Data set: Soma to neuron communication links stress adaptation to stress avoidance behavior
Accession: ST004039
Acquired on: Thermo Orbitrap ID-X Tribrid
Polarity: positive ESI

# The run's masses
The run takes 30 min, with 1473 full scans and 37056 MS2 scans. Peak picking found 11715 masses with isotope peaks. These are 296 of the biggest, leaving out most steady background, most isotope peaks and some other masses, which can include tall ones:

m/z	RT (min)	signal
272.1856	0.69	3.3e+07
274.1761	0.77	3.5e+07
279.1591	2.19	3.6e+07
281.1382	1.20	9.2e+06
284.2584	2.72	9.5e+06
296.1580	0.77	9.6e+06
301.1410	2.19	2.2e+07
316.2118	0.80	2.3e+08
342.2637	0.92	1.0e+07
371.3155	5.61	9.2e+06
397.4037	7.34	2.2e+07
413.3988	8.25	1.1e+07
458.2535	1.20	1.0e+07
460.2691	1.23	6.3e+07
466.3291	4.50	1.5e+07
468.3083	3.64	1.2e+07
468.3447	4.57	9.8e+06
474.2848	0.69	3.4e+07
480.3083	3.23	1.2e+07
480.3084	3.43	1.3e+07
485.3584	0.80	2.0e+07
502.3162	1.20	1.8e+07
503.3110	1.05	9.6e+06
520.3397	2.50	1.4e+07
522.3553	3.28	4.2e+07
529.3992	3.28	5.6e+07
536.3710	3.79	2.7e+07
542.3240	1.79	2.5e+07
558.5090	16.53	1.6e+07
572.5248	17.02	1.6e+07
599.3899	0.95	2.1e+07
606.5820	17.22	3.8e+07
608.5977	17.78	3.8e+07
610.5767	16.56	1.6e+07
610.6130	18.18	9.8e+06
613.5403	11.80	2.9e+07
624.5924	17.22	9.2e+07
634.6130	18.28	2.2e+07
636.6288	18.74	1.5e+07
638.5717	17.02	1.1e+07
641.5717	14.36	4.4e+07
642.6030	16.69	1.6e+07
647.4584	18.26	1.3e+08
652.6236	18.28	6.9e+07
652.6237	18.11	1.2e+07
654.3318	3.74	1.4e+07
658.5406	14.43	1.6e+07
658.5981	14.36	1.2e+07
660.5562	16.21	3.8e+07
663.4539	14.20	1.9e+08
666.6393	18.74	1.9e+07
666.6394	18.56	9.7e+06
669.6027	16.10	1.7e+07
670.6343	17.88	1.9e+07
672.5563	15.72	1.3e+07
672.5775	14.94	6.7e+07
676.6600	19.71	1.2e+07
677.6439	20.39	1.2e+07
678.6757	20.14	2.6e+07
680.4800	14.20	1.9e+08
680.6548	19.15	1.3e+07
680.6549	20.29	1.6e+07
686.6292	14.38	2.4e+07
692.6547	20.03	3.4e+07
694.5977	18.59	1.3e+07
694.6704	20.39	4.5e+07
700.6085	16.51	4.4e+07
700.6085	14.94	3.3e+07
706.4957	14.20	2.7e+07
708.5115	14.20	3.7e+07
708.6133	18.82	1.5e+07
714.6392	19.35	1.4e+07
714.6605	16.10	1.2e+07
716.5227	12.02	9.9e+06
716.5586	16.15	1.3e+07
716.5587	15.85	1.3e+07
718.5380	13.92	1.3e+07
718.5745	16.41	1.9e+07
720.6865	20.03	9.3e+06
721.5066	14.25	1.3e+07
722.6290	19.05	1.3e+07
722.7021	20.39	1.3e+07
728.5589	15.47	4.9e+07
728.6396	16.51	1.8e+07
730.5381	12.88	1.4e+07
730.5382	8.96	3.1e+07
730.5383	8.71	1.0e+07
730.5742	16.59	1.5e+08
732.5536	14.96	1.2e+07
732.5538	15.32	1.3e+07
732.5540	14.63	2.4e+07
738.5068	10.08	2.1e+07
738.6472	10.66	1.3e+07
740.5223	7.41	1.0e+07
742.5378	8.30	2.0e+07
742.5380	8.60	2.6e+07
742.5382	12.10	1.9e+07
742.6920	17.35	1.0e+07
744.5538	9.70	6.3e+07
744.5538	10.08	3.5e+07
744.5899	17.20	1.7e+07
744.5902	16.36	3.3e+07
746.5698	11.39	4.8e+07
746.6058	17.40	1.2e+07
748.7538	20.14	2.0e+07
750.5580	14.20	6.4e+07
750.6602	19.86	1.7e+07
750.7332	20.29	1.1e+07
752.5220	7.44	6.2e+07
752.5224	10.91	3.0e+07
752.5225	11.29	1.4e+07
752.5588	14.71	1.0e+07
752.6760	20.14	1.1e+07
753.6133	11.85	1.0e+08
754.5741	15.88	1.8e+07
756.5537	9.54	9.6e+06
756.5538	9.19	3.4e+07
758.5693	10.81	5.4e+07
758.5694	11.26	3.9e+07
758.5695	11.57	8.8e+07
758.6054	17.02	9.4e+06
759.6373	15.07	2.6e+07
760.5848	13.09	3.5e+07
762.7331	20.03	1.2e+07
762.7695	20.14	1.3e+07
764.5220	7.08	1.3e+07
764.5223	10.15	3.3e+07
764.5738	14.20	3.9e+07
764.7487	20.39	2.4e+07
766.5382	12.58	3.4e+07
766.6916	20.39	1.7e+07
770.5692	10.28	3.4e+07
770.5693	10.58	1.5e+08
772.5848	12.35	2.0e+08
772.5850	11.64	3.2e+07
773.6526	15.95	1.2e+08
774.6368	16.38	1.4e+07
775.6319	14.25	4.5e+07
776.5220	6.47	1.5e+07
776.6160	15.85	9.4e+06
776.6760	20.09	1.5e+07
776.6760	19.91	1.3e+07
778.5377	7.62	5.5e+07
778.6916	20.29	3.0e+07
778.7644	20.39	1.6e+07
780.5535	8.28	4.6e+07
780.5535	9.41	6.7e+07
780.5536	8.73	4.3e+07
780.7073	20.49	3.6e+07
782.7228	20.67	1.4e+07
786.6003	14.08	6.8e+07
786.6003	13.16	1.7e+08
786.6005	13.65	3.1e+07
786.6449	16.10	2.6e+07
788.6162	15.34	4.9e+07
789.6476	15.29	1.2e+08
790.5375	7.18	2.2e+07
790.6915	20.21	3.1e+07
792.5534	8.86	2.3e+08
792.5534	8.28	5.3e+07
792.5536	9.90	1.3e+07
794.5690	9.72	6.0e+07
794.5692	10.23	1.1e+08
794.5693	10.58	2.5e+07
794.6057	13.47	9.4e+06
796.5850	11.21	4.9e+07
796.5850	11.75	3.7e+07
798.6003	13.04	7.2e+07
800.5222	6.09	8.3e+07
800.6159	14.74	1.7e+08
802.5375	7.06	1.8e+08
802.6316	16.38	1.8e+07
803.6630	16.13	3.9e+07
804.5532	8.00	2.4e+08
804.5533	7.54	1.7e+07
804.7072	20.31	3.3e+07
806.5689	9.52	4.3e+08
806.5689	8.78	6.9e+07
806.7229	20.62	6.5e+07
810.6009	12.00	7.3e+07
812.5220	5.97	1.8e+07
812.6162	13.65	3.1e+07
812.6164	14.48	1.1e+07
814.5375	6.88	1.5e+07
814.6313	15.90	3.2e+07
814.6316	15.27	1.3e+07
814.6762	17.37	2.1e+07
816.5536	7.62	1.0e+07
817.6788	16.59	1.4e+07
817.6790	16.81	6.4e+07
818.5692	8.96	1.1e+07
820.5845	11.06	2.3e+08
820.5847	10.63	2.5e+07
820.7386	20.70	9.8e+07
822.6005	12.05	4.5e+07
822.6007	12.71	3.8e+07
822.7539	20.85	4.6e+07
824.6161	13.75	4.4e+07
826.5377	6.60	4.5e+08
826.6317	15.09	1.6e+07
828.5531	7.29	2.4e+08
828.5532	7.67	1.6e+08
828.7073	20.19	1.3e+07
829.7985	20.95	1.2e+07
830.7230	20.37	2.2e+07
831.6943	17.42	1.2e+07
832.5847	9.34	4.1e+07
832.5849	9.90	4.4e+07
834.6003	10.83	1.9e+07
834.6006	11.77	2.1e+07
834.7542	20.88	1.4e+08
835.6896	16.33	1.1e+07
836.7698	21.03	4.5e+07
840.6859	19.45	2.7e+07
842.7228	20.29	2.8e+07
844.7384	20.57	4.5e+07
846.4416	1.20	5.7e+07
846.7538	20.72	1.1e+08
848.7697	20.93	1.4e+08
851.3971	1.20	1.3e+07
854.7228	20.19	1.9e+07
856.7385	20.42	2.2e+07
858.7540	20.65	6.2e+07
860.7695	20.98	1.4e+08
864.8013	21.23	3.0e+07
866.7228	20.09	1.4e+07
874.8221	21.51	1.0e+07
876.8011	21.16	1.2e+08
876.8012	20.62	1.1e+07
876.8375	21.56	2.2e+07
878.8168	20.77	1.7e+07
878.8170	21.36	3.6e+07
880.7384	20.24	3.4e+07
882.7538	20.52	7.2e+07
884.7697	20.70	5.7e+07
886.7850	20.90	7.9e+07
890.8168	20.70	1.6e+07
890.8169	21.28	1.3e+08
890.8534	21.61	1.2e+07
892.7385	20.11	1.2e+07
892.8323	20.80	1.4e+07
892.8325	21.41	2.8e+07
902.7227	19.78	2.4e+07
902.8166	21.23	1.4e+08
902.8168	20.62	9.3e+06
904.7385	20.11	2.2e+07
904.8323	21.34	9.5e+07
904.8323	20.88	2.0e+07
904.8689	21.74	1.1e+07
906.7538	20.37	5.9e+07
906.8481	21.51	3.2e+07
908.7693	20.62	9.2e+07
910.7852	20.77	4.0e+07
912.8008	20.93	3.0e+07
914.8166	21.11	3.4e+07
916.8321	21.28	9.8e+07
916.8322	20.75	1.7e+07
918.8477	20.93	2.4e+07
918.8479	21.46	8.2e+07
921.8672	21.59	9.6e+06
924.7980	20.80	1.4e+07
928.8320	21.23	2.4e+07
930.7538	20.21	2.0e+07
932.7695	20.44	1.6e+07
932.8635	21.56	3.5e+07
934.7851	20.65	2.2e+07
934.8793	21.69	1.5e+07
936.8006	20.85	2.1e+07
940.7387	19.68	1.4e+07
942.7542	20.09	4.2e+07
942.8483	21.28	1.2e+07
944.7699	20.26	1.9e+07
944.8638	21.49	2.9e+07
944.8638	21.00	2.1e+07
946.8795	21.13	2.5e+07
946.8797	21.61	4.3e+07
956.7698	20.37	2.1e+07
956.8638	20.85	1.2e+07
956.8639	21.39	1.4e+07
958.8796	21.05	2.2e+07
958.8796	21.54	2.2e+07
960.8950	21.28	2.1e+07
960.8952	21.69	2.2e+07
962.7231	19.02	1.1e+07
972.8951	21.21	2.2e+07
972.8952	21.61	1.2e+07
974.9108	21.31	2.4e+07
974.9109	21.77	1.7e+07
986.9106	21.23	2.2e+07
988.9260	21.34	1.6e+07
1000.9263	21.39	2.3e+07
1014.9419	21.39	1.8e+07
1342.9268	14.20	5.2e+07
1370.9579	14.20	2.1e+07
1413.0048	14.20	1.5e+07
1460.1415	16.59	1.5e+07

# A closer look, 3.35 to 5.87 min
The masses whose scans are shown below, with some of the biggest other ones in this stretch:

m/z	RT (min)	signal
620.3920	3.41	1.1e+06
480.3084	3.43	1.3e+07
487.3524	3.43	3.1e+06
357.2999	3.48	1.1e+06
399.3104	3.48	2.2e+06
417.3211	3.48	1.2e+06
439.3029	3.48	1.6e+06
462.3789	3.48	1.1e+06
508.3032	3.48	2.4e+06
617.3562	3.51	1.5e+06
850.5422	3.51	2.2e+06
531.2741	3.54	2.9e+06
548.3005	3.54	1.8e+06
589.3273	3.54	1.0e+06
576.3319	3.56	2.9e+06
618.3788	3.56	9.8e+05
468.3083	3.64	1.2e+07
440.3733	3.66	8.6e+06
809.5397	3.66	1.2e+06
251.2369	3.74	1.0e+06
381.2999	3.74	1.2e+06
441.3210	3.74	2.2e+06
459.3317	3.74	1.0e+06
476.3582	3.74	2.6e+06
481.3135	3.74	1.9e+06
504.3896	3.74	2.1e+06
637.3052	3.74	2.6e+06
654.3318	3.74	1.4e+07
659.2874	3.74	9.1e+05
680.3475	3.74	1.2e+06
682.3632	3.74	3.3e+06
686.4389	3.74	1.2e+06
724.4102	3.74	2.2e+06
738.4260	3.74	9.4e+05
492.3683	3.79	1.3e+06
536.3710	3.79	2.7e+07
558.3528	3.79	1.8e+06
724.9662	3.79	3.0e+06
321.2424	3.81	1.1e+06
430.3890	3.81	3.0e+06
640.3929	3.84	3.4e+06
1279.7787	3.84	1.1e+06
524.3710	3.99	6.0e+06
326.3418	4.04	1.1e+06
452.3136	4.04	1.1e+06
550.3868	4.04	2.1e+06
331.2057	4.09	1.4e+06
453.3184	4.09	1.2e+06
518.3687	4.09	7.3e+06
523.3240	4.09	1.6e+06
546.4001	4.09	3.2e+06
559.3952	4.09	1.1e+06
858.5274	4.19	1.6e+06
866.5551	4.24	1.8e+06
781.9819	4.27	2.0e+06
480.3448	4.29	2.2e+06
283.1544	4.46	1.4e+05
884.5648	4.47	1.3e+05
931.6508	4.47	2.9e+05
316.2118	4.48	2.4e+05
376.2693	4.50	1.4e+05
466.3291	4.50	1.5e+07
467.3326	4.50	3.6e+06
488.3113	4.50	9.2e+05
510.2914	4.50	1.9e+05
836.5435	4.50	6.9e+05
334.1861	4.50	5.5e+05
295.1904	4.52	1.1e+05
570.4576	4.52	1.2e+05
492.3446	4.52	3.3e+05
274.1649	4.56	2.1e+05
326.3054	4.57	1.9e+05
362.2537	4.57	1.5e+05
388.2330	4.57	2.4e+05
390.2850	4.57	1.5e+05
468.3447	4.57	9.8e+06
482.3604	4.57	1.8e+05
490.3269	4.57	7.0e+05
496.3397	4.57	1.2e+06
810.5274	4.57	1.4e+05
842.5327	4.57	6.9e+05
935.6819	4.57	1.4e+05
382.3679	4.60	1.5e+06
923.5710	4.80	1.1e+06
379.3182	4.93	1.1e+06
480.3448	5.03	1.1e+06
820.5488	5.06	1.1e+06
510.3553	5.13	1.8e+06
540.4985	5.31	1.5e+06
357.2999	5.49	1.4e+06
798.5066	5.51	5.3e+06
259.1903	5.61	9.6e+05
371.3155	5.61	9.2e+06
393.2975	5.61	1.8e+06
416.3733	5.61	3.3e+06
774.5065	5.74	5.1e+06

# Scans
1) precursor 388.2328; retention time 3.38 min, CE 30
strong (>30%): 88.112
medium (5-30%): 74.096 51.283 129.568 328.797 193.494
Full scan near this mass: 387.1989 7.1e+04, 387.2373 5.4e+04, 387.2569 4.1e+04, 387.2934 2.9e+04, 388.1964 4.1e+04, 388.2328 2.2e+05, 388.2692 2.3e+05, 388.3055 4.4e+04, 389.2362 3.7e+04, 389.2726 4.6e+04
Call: Best ion formula, uncertain: C19H34NO7+. This scan alone may not settle the call. The spectrum may be mixed.
Fragment ions:
74.096 = C4H12N+
88.112 = C5H14N+

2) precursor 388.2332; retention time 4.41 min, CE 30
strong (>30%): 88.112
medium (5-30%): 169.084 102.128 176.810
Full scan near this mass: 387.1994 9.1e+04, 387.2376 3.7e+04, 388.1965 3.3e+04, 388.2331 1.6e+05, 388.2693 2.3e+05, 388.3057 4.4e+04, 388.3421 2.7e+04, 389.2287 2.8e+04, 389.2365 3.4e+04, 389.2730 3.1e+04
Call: Best ion formula, uncertain: C19H34NO7+. Another ion of the same compound would help confirm this. The spectrum may be mixed.
Fragment ions:
88.112 = C5H14N+
102.128 = C6H16N+

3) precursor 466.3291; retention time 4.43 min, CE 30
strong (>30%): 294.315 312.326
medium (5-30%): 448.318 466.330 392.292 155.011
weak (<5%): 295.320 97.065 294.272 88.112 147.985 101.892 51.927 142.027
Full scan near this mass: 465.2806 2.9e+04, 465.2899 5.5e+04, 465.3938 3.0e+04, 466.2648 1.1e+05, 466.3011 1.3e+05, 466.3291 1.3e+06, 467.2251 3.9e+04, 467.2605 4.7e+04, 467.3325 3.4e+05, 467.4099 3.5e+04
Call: Ion C23H49NO6P+, likely [M+H]+ of C23H48NO6P; structure open. Class: Glycerophospholipids.
Fragment ions:
155.011 = C3H8O5P+
294.315 = C20H40N+
312.326 = C20H42NO+
392.292 = C20H43NO4P+ (loss of C3H6O2)
448.318 = C23H47NO5P+ (loss of H2O)
466.330 = C23H49NO6P+ (precursor)

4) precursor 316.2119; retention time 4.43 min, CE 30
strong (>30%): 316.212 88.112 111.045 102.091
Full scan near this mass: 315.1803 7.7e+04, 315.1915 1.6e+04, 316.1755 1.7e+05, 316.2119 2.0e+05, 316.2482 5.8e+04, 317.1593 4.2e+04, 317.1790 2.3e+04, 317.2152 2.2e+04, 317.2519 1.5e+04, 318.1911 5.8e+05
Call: Best ion formula, uncertain: C16H30NO5+. The spectrum may be mixed.
Fragment ions:
88.112 = C5H14N+
102.091 = C5H12NO+
111.045 = C6H7O2+
316.212 = C16H30NO5+ (precursor)

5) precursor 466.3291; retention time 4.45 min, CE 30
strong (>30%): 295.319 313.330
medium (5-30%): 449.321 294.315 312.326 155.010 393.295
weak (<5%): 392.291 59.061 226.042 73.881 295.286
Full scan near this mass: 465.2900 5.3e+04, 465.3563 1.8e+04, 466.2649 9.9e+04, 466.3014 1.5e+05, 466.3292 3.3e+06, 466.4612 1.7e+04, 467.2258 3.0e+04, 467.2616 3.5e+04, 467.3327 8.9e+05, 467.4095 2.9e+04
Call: Best ion formula, uncertain: C23H49NO6P+.

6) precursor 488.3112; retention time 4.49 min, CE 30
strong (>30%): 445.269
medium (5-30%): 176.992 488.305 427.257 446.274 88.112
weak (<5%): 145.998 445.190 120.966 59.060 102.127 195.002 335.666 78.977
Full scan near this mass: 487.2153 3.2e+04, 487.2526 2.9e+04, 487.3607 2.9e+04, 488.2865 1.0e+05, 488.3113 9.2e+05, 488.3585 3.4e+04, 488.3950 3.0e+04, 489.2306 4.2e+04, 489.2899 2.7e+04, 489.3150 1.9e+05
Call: Comes out with scan 3, and together they fit one molecule, C23H48NO6P, as [M+H]+ there and [M+Na]+ here. Likely the lipid LPE O-18:1 (C23H48NO6P, [M+Na]+).
Fragment ions:
88.112 = C5H14N+
145.998 = C2H6NNaO3P+
176.992 = C3H7NaO5P+
427.257 = C21H41NaO5P+ (loss of C2H7NO)
445.269 = C21H43NaO6P+ (loss of C2H5N)
488.305 = C23H48NNaO6P+ (precursor)

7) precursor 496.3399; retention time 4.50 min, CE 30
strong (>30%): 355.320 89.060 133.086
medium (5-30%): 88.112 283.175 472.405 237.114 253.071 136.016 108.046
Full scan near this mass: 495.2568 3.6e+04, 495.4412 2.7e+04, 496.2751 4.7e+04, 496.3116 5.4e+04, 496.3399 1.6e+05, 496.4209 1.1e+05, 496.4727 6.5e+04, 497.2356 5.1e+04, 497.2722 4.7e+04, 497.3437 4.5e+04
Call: Composition C24H51NO7P+; not identified further. Class: Glycerophospholipids.
Fragment ions:
88.112 = C5H14N+
136.016 = C3H7NO3P+
355.320 = C22H43O3+

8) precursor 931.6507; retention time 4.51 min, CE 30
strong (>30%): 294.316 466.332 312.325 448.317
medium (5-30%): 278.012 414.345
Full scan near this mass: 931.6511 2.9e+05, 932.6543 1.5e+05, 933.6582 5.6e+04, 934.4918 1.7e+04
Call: Appears at about the same time as scan 6, and together they fit one molecule, C23H48NO6P, as [M+Na]+ there and [2M+H]+ here. The ion is then C46H97N2O12P2+.
Fragment ions:
278.012 = C12H10NO3P2+
294.316 = C20H40N+
448.317 = C23H47NO5P+

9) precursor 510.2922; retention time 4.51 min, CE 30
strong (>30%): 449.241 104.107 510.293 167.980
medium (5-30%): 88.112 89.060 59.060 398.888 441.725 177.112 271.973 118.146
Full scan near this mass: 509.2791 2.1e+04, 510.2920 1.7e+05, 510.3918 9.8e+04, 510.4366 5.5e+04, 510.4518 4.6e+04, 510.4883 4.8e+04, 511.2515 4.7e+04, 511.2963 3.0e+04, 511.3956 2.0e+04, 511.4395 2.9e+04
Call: Comes out with scan 6, and together they fit one molecule, C23H48NO6P, as [M+Na]+ there and [M+2Na-H]+ here. Without that clue: Low-mass fragments fit 104.107 C5H14NO+, 89.060 C4H9O2+, 88.112 C5H14N+, 59.060 C2H7N2+. Possible markers: 104.107 (choline), 89.060 (polyethylene glycol unit). The spectrum may be mixed.

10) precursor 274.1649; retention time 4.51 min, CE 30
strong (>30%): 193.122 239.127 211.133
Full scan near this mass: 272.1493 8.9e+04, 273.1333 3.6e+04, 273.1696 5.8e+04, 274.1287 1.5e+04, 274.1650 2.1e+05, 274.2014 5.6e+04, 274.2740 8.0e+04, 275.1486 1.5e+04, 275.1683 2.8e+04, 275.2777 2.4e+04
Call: Composition C13H24NO5+; not identified further.
Chance of each structure for C13H20O5 [M+NH4]+:
Hexylaconitic acid A, CCCCCCC(C(=O)O)=C(CC(=O)O)C(C)=O, p=0.08
something else, p=0.92
Fragment ions:
193.122 = C12H17O2+
211.133 = C12H19O3+ (loss of CH5NO2)
239.127 = C13H19O4+ (loss of H2O + NH3)

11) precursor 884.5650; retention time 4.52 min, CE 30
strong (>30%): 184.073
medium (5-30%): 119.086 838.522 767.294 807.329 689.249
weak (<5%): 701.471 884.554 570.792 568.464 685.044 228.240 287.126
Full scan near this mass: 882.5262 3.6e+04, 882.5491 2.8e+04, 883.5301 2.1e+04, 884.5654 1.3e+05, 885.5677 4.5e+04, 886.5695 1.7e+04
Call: Neutral losses: C2H6O to 838.522. Low-mass fragments fit 119.086 C9H11+.

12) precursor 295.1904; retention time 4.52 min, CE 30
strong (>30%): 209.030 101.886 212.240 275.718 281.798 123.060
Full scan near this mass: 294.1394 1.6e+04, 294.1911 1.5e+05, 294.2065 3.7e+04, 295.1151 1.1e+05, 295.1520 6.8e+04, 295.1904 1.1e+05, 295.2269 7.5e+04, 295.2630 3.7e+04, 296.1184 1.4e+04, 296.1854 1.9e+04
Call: Composition C17H27O4+; not identified further. This scan alone may not settle the call. The spectrum may be mixed.

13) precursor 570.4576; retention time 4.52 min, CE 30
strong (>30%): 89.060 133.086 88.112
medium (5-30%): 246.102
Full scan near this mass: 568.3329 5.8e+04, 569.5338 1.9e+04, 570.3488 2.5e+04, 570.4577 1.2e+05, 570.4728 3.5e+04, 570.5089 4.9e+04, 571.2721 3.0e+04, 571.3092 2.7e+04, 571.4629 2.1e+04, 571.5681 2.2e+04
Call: Best ion formula, uncertain: C29H64NO9+.
Fragment ions:
89.060 = C4H9O2+
133.086 = C6H13O3+

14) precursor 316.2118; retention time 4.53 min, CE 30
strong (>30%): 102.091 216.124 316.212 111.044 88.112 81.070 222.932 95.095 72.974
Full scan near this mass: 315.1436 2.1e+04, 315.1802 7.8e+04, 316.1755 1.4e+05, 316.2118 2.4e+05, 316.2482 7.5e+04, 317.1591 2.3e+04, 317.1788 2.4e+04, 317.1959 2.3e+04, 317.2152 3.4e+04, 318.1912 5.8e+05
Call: Best ion formula, uncertain: C16H30NO5+.
Chance of each structure for C16H29NO5 [M+H]+:
COC(=O)CCC(=O)OCCN1C(C)(C)CC(O)CC1(C)C, p=0.39
something else, p=0.61
Fragment ions:
81.070 = C6H9+
88.112 = C5H14N+
102.091 = C5H12NO+
111.044 = C6H7O2+
216.124 = C10H18NO4+
316.212 = C16H30NO5+ (precursor)

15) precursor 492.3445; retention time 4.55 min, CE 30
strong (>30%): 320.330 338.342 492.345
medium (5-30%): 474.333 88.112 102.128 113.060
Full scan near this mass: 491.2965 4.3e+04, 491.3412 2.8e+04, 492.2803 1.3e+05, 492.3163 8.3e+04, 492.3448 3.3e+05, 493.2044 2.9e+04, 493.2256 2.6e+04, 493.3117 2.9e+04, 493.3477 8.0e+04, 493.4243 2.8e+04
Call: Composition C25H51NO6P+; not identified further. Class: Glycerophospholipids.
Fragment ions:
88.112 = C5H14N+
102.128 = C6H16N+
113.060 = C6H9O2+
320.330 = C22H42N+
338.342 = C22H44NO+
474.333 = C25H49NO5P+ (loss of H2O)
492.345 = C25H51NO6P+ (precursor)

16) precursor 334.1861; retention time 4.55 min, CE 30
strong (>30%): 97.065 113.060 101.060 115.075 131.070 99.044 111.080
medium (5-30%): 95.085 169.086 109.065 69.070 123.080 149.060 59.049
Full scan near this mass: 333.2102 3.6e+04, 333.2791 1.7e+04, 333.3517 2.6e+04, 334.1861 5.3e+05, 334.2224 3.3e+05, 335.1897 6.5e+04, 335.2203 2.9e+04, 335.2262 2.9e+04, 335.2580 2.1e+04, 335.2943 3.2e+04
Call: Composition C15H28NO7+; not identified further.
Fragment ions:
59.049 = C3H7O+
69.070 = C5H9+
95.085 = C7H11+
97.065 = C6H9O+
99.044 = C5H7O2+
101.060 = C5H9O2+
109.065 = C7H9O+
111.080 = C7H11O+
113.060 = C6H9O2+
115.075 = C6H11O2+
123.080 = C8H11O+
131.070 = C6H11O3+
149.060 = C9H9O2+
169.086 = C9H13O3+

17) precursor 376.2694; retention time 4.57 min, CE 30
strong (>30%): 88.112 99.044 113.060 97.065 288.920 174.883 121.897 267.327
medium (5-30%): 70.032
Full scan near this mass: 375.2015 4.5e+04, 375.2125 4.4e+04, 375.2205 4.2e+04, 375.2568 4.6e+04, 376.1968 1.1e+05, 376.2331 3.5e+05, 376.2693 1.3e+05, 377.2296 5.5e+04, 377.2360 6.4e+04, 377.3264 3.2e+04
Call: Best ion formula, uncertain: C19H38NO6+. The spectrum may be mixed.
Fragment ions:
88.112 = C5H14N+
97.065 = C6H9O+
99.044 = C5H7O2+
113.060 = C6H9O2+

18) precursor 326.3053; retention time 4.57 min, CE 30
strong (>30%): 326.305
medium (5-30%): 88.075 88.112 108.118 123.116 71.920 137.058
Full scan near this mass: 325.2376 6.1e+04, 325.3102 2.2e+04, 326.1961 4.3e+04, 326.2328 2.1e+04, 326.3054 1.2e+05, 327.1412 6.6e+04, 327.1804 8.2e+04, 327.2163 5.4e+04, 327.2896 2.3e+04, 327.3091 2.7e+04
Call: Composition C20H40NO2+; not identified further.
Fragment ions:
88.075 = C4H10NO+
88.112 = C5H14N+
123.116 = C9H15+
326.305 = C20H40NO2+ (precursor)

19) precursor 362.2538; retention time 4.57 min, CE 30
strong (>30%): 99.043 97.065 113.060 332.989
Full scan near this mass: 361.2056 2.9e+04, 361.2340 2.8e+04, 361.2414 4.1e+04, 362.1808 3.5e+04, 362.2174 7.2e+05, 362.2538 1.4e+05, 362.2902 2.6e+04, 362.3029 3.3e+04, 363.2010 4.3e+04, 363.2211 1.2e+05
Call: Best ion formula, uncertain: C18H36NO6+. This scan alone may not settle the call. The spectrum may be mixed.
Fragment ions:
97.065 = C6H9O+
99.043 = C5H7O2+
113.060 = C6H9O2+

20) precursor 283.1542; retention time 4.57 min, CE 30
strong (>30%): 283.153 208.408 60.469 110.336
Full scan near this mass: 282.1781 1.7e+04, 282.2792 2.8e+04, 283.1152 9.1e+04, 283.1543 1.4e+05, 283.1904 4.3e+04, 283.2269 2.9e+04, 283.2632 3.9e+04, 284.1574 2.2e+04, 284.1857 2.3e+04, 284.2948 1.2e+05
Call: Best ion formula, uncertain: C15H23O5+. This scan alone may not settle the call. Some main peaks are unassigned, so the spectrum may be mixed. The spectrum may be mixed.

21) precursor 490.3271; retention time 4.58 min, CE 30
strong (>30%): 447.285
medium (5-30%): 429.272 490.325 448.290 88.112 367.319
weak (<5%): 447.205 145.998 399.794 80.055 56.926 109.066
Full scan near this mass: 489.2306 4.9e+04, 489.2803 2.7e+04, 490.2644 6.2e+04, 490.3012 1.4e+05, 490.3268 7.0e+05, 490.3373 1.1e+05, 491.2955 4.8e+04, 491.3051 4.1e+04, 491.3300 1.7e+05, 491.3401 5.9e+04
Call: Likely the lipid LPE O-18:0 (C23H50NO6P, [M+Na]+).
Fragment ions:
88.112 = C5H14N+
367.319 = C21H44NaO3+
429.272 = C21H43NaO5P+ (loss of C2H7NO)
447.285 = C21H45NaO6P+ (loss of C2H5N)
490.325 = C23H50NNaO6P+ (precursor)

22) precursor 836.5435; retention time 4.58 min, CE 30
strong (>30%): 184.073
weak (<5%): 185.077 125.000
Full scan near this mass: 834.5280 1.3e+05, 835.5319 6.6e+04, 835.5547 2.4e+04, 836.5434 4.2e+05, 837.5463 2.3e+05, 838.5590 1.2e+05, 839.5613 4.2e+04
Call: Tentatively CCCc1oc(CCCCCCCCC(=O)OCC(COP(=O)([O-])OCC[N+](C)(C)C)OC(=O)CCCC=CCC=CCC=CCC=CCCCCCO)c(C)c1C or a related isomer (C46H78NO10P, [M+H]+). Class: Glycerophospholipids.
Fragment ions:
184.073 = C5H15NO4P+

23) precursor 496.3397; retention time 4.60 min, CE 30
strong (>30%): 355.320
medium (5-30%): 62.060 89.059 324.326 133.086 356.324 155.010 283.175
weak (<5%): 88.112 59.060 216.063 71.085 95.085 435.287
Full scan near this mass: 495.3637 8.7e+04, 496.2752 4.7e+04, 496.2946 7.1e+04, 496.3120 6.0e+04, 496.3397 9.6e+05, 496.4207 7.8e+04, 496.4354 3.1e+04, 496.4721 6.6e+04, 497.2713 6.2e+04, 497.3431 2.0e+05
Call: Fragments are those of a lysophosphatidylethanolamine. Mass fits LPE 19:0, C24H50NO7P, as [M+H]+.
Fragment ions:
62.060 = C2H8NO+
88.112 = C5H14N+
155.010 = C3H8O5P+
324.326 = C21H42NO+
355.320 = C22H43O3+

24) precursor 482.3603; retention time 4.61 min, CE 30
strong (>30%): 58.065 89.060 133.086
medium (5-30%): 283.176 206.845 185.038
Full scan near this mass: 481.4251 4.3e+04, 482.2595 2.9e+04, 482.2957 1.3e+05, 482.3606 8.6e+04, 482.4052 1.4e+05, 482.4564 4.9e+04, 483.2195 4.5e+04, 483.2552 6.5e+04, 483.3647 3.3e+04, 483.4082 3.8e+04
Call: Best ion formula, uncertain: C26H53KNO4+. Another ion of the same compound would help confirm this. The spectrum may be mixed.
Fragment ions:
58.065 = C3H8N+

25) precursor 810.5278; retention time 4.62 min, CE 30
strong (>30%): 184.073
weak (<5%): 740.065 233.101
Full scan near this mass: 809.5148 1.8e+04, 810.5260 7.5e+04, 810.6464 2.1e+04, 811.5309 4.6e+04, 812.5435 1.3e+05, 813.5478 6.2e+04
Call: Composition C44H77NO10P+; not identified further. Class: Glycerophospholipids.
Fragment ions:
184.073 = C5H15NO4P+

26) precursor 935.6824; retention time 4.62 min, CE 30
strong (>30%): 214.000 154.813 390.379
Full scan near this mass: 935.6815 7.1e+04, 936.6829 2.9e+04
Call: Best ion formula, uncertain: C46H101N2O12P2+. Another ion of the same compound would help confirm this. Some main peaks are unassigned, so the spectrum may be mixed.

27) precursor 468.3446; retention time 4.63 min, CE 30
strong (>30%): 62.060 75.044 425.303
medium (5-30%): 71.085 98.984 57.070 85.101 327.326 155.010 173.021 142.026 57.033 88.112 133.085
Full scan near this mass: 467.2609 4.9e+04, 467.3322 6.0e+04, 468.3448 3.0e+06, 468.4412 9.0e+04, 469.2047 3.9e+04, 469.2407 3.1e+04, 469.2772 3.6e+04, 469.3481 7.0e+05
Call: Comes out with scan 21, and together they fit one molecule, C23H50NO6P, as [M+Na]+ there and [M+H]+ here. Likely the lipid LPE O-18:0 (C23H50NO6P, [M+H]+).
Fragment ions:
57.033 = C3H5O+
57.070 = C4H9+
62.060 = C2H8NO+
71.085 = C5H11+
75.044 = C3H7O2+
85.101 = C6H13+
88.112 = C5H14N+
98.984 = H4O4P+
142.026 = C2H9NO4P+
155.010 = C3H8O5P+
173.021 = C3H10O6P+
425.303 = C21H46O6P+ (loss of C2H5N)

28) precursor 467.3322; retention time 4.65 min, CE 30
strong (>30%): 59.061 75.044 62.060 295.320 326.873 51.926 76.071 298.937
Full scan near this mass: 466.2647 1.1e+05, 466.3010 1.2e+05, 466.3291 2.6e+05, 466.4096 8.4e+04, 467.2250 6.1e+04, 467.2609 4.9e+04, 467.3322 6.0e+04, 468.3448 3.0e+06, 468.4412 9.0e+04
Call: Best ion formula, uncertain: C23H49NO6P+. The selected precursor is its M+1 isotope peak. The spectrum may be mixed.

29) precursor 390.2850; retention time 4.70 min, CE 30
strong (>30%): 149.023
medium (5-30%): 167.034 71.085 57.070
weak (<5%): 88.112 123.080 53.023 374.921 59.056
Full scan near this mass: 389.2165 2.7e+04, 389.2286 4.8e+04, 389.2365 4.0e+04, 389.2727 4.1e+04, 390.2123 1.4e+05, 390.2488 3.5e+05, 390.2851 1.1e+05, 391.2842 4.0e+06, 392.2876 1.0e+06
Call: Low-mass fragments fit 71.085 C5H11+, 57.070 C4H9+. The spectrum may be mixed.

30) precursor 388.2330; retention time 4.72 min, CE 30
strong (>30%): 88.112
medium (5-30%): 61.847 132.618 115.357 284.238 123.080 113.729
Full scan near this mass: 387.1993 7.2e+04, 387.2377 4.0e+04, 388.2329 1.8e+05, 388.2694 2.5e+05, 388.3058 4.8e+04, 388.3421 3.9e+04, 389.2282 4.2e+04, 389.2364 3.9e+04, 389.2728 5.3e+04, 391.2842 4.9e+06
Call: Best ion formula, uncertain: C19H34NO7+. Another ion of the same compound would help confirm this. The spectrum may be mixed.
Fragment ions:
88.112 = C5H14N+
123.080 = C8H11O+

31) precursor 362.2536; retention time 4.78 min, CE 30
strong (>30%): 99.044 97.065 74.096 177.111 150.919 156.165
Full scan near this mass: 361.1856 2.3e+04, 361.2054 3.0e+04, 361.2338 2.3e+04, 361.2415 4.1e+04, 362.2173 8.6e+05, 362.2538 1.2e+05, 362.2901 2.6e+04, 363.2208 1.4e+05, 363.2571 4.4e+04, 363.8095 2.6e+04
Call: Composition C18H36NO6+; not identified further. This scan alone may not settle the call. The spectrum may be mixed.
Fragment ions:
74.096 = C4H12N+
97.065 = C6H9O+
99.044 = C5H7O2+

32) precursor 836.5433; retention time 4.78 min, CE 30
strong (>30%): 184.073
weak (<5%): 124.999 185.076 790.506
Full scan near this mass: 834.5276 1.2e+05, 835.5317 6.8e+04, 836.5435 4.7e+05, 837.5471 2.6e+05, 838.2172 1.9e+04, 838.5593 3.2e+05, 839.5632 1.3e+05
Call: Tentatively CCCc1oc(CCCCCCCCC(=O)OCC(COP(=O)([O-])OCC[N+](C)(C)C)OC(=O)CCCC=CCC=CCC=CCC=CCCCCCO)c(C)c1C or a related isomer (C46H78NO10P, [M+H]+). Class: Glycerophospholipids.
Fragment ions:
184.073 = C5H15NO4P+

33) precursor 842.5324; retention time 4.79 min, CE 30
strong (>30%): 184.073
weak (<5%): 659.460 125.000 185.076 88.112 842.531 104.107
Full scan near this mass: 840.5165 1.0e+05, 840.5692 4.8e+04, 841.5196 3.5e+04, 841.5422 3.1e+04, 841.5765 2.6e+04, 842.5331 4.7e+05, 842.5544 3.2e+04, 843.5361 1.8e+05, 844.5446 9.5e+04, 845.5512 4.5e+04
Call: Best ion formula, uncertain: C46H78NNaO9P+. Another ion of the same compound would help confirm this.

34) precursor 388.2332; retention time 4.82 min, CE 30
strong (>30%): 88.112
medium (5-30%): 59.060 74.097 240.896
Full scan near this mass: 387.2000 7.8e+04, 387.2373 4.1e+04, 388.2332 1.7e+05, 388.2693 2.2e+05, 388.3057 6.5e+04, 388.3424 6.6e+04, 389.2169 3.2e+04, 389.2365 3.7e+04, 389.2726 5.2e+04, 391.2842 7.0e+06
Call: Best ion formula, uncertain: C19H34NO7+. This scan alone may not settle the call. The spectrum may be mixed.
Fragment ions:
74.097 = C4H12N+
88.112 = C5H14N+

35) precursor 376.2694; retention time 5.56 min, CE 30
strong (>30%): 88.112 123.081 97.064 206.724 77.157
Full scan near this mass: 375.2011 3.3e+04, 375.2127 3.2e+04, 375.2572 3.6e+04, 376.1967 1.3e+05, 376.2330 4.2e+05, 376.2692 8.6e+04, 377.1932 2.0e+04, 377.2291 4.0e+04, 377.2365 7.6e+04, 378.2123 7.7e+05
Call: Best ion formula, uncertain: C19H38NO6+. This scan alone may not settle the call. The spectrum may be mixed.
Fragment ions:
88.112 = C5H14N+
97.064 = C6H9O+
123.081 = C8H11O+

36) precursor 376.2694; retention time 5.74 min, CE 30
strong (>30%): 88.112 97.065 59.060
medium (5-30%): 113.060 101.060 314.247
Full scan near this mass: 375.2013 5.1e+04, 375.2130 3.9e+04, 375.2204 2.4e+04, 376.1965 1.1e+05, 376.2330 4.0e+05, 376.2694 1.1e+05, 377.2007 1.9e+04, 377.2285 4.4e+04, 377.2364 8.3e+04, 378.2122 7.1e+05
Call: Best ion formula, uncertain: C19H38NO6+. This scan alone may not settle the call. The spectrum may be mixed.
Fragment ions:
88.112 = C5H14N+
97.065 = C6H9O+
101.060 = C5H9O2+
113.060 = C6H9O2+

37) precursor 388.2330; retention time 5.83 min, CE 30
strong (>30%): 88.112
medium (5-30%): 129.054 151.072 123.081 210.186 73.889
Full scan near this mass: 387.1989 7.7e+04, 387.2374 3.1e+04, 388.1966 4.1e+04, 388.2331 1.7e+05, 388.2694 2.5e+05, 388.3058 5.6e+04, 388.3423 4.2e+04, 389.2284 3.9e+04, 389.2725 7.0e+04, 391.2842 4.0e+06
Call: Best ion formula, uncertain: C19H34NO7+. This scan alone may not settle the call. The spectrum may be mixed.
Fragment ions:
88.112 = C5H14N+
123.081 = C8H11O+
129.054 = C6H9O3+
210.186 = C13H24NO+

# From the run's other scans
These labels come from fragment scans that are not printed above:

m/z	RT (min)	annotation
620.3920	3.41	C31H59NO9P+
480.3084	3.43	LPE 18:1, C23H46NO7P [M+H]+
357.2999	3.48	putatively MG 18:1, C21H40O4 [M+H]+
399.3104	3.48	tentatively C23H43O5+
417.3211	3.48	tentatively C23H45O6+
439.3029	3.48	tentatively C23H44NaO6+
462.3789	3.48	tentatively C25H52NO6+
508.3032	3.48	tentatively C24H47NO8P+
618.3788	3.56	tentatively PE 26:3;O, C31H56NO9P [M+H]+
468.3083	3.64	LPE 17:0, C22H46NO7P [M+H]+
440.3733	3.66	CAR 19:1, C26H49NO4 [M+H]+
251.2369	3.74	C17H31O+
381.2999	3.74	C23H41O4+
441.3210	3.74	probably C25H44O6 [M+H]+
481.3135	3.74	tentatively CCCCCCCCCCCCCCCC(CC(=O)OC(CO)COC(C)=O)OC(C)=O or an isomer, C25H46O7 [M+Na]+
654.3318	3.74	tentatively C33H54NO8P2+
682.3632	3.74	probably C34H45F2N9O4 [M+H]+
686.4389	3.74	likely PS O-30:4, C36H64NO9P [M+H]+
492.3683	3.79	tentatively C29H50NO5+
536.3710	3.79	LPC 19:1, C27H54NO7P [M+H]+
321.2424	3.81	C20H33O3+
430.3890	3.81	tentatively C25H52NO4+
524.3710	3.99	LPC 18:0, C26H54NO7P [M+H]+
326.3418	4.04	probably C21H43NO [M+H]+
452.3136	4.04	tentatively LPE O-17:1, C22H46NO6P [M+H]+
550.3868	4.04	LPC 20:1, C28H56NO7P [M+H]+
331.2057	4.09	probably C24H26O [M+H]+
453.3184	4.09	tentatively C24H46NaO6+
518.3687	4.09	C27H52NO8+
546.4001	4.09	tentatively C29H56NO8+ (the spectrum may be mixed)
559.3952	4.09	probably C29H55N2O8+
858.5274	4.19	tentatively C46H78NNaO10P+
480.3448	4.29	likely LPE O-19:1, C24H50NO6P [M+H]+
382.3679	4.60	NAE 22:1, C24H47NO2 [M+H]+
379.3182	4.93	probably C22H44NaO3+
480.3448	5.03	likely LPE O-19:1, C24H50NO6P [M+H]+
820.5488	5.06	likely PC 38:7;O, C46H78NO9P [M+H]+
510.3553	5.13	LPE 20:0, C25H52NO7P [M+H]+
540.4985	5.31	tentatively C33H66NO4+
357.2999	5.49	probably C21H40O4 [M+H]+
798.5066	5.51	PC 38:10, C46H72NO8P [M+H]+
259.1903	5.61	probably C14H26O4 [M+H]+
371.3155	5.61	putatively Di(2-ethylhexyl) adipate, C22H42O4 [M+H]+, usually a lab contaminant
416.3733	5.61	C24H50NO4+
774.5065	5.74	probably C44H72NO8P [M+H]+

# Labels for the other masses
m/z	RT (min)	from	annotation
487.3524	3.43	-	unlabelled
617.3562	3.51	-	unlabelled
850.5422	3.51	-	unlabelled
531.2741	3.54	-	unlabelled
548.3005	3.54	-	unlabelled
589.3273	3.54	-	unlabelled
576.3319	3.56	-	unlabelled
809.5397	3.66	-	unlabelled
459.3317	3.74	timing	probably [M+H]+ of the molecule that gives 481.3135 (C25H46O7)
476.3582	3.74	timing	probably [M+NH4]+ of the molecule that gives 481.3135 (C25H46O7)
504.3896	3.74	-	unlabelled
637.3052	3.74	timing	probably [M+H]+ of the molecule that gives 654.3318 (tentatively C33H50O8P2)
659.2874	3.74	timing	probably [M+Na]+ of the molecule that gives 654.3318 (tentatively C33H50O8P2)
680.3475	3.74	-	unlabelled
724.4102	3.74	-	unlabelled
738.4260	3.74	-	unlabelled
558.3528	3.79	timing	probably [M+Na]+ of the molecule that gives 536.3710 (LPC 19:1)
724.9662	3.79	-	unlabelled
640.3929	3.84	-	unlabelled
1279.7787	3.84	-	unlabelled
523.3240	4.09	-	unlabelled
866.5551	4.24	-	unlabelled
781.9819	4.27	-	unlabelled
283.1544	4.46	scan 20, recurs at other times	tentatively C15H23O5+ (the spectrum may be mixed) (perhaps background, or a peak's tail)
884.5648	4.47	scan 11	unlabelled
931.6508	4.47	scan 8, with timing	probably [2M+H]+ of the molecule that gives 488.3113 (likely LPE O-18:1)
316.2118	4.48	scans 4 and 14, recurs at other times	tentatively C16H30NO5+ (the spectrum may be mixed) (perhaps background, or a peak's tail)
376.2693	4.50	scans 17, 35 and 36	tentatively C19H38NO6+ (the spectrum may be mixed)
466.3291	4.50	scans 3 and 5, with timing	probably [M+H]+ of the molecule that gives 488.3113 (likely LPE O-18:1)
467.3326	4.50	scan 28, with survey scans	probably an isotope peak of 466.3291
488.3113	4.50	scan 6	likely LPE O-18:1, C23H48NO6P [M+Na]+
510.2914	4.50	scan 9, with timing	probably [M+2Na-H]+ of the molecule that gives 488.3113 (likely LPE O-18:1)
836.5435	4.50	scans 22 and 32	tentatively CCCc1oc(CCCCCCCCC(=O)OCC(COP(=O)([O-])OCC[N+](C)(C)C)OC(=O)CCCC=CCC=CCC=CCC=CCCCCCO)c(C)c1C or an isomer, C46H78NO10P [M+H]+
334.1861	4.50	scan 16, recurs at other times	C15H28NO7+ (perhaps background, or a peak's tail)
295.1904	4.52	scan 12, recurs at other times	probably C17H27O4+ (the spectrum may be mixed) (perhaps background, or a peak's tail)
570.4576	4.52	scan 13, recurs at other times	tentatively C29H64NO9+ (perhaps background, or a peak's tail)
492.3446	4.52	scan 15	C25H51NO6P+
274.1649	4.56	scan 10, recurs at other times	C13H24NO5+ (perhaps background, or a peak's tail)
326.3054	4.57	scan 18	C20H40NO2+
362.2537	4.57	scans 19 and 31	tentatively C18H36NO6+ (the spectrum may be mixed)
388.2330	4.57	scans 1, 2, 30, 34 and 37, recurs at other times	tentatively C19H34NO7+ (the spectrum may be mixed) (perhaps background, or a peak's tail)
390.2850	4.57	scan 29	unlabelled
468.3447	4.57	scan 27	likely LPE O-18:0, C23H50NO6P [M+H]+
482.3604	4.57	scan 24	tentatively C26H53KNO4+ (the spectrum may be mixed)
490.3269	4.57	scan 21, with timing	probably [M+Na]+ of the molecule that gives 468.3447 (likely LPE O-18:0)
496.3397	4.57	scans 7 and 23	LPE 19:0, C24H50NO7P [M+H]+
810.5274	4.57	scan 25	C44H77NO10P+
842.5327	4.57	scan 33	tentatively C46H78NNaO9P+
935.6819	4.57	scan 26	tentatively C46H101N2O12P2+ (the spectrum may be mixed)
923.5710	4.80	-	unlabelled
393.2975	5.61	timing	probably [M+Na]+ of the molecule that gives 371.3155 (putatively Di(2-ethylhexyl) adipate), usually a lab contaminant

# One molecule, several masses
- At 3.74 min, 3 masses probably come from one molecule, tentatively CCCCCCCCCCCCCCCC(CC(=O)OC(CO)COC(C)=O)OC(C)=O or an isomer (C25H46O7): 481.3135 [M+Na]+, 459.3317 [M+H]+ and 476.3582 [M+NH4]+.
- At 3.74 min, 3 masses probably come from one molecule, C33H50O8P2: 654.3318 [M+NH4]+, 637.3052 [M+H]+ and 659.2874 [M+Na]+.
- At 3.79 min, 2 masses probably come from one molecule, LPC 19:1 (C27H54NO7P): 536.3710 [M+H]+ and 558.3528 [M+Na]+.
- At 4.50 min, 4 masses probably come from one molecule, likely LPE O-18:1 (C23H48NO6P): 488.3113 [M+Na]+, 466.3291 [M+H]+, 510.2914 [M+2Na-H]+ and 931.6508 [2M+H]+.
- At 4.57 min, 2 masses probably come from one molecule, likely LPE O-18:0 (C23H50NO6P): 468.3447 [M+H]+ and 490.3269 [M+Na]+.
- At 5.61 min, 2 masses probably come from one molecule, putatively Di(2-ethylhexyl) adipate (C22H42O4), usually a lab contaminant: 371.3155 [M+H]+ and 393.2975 [M+Na]+.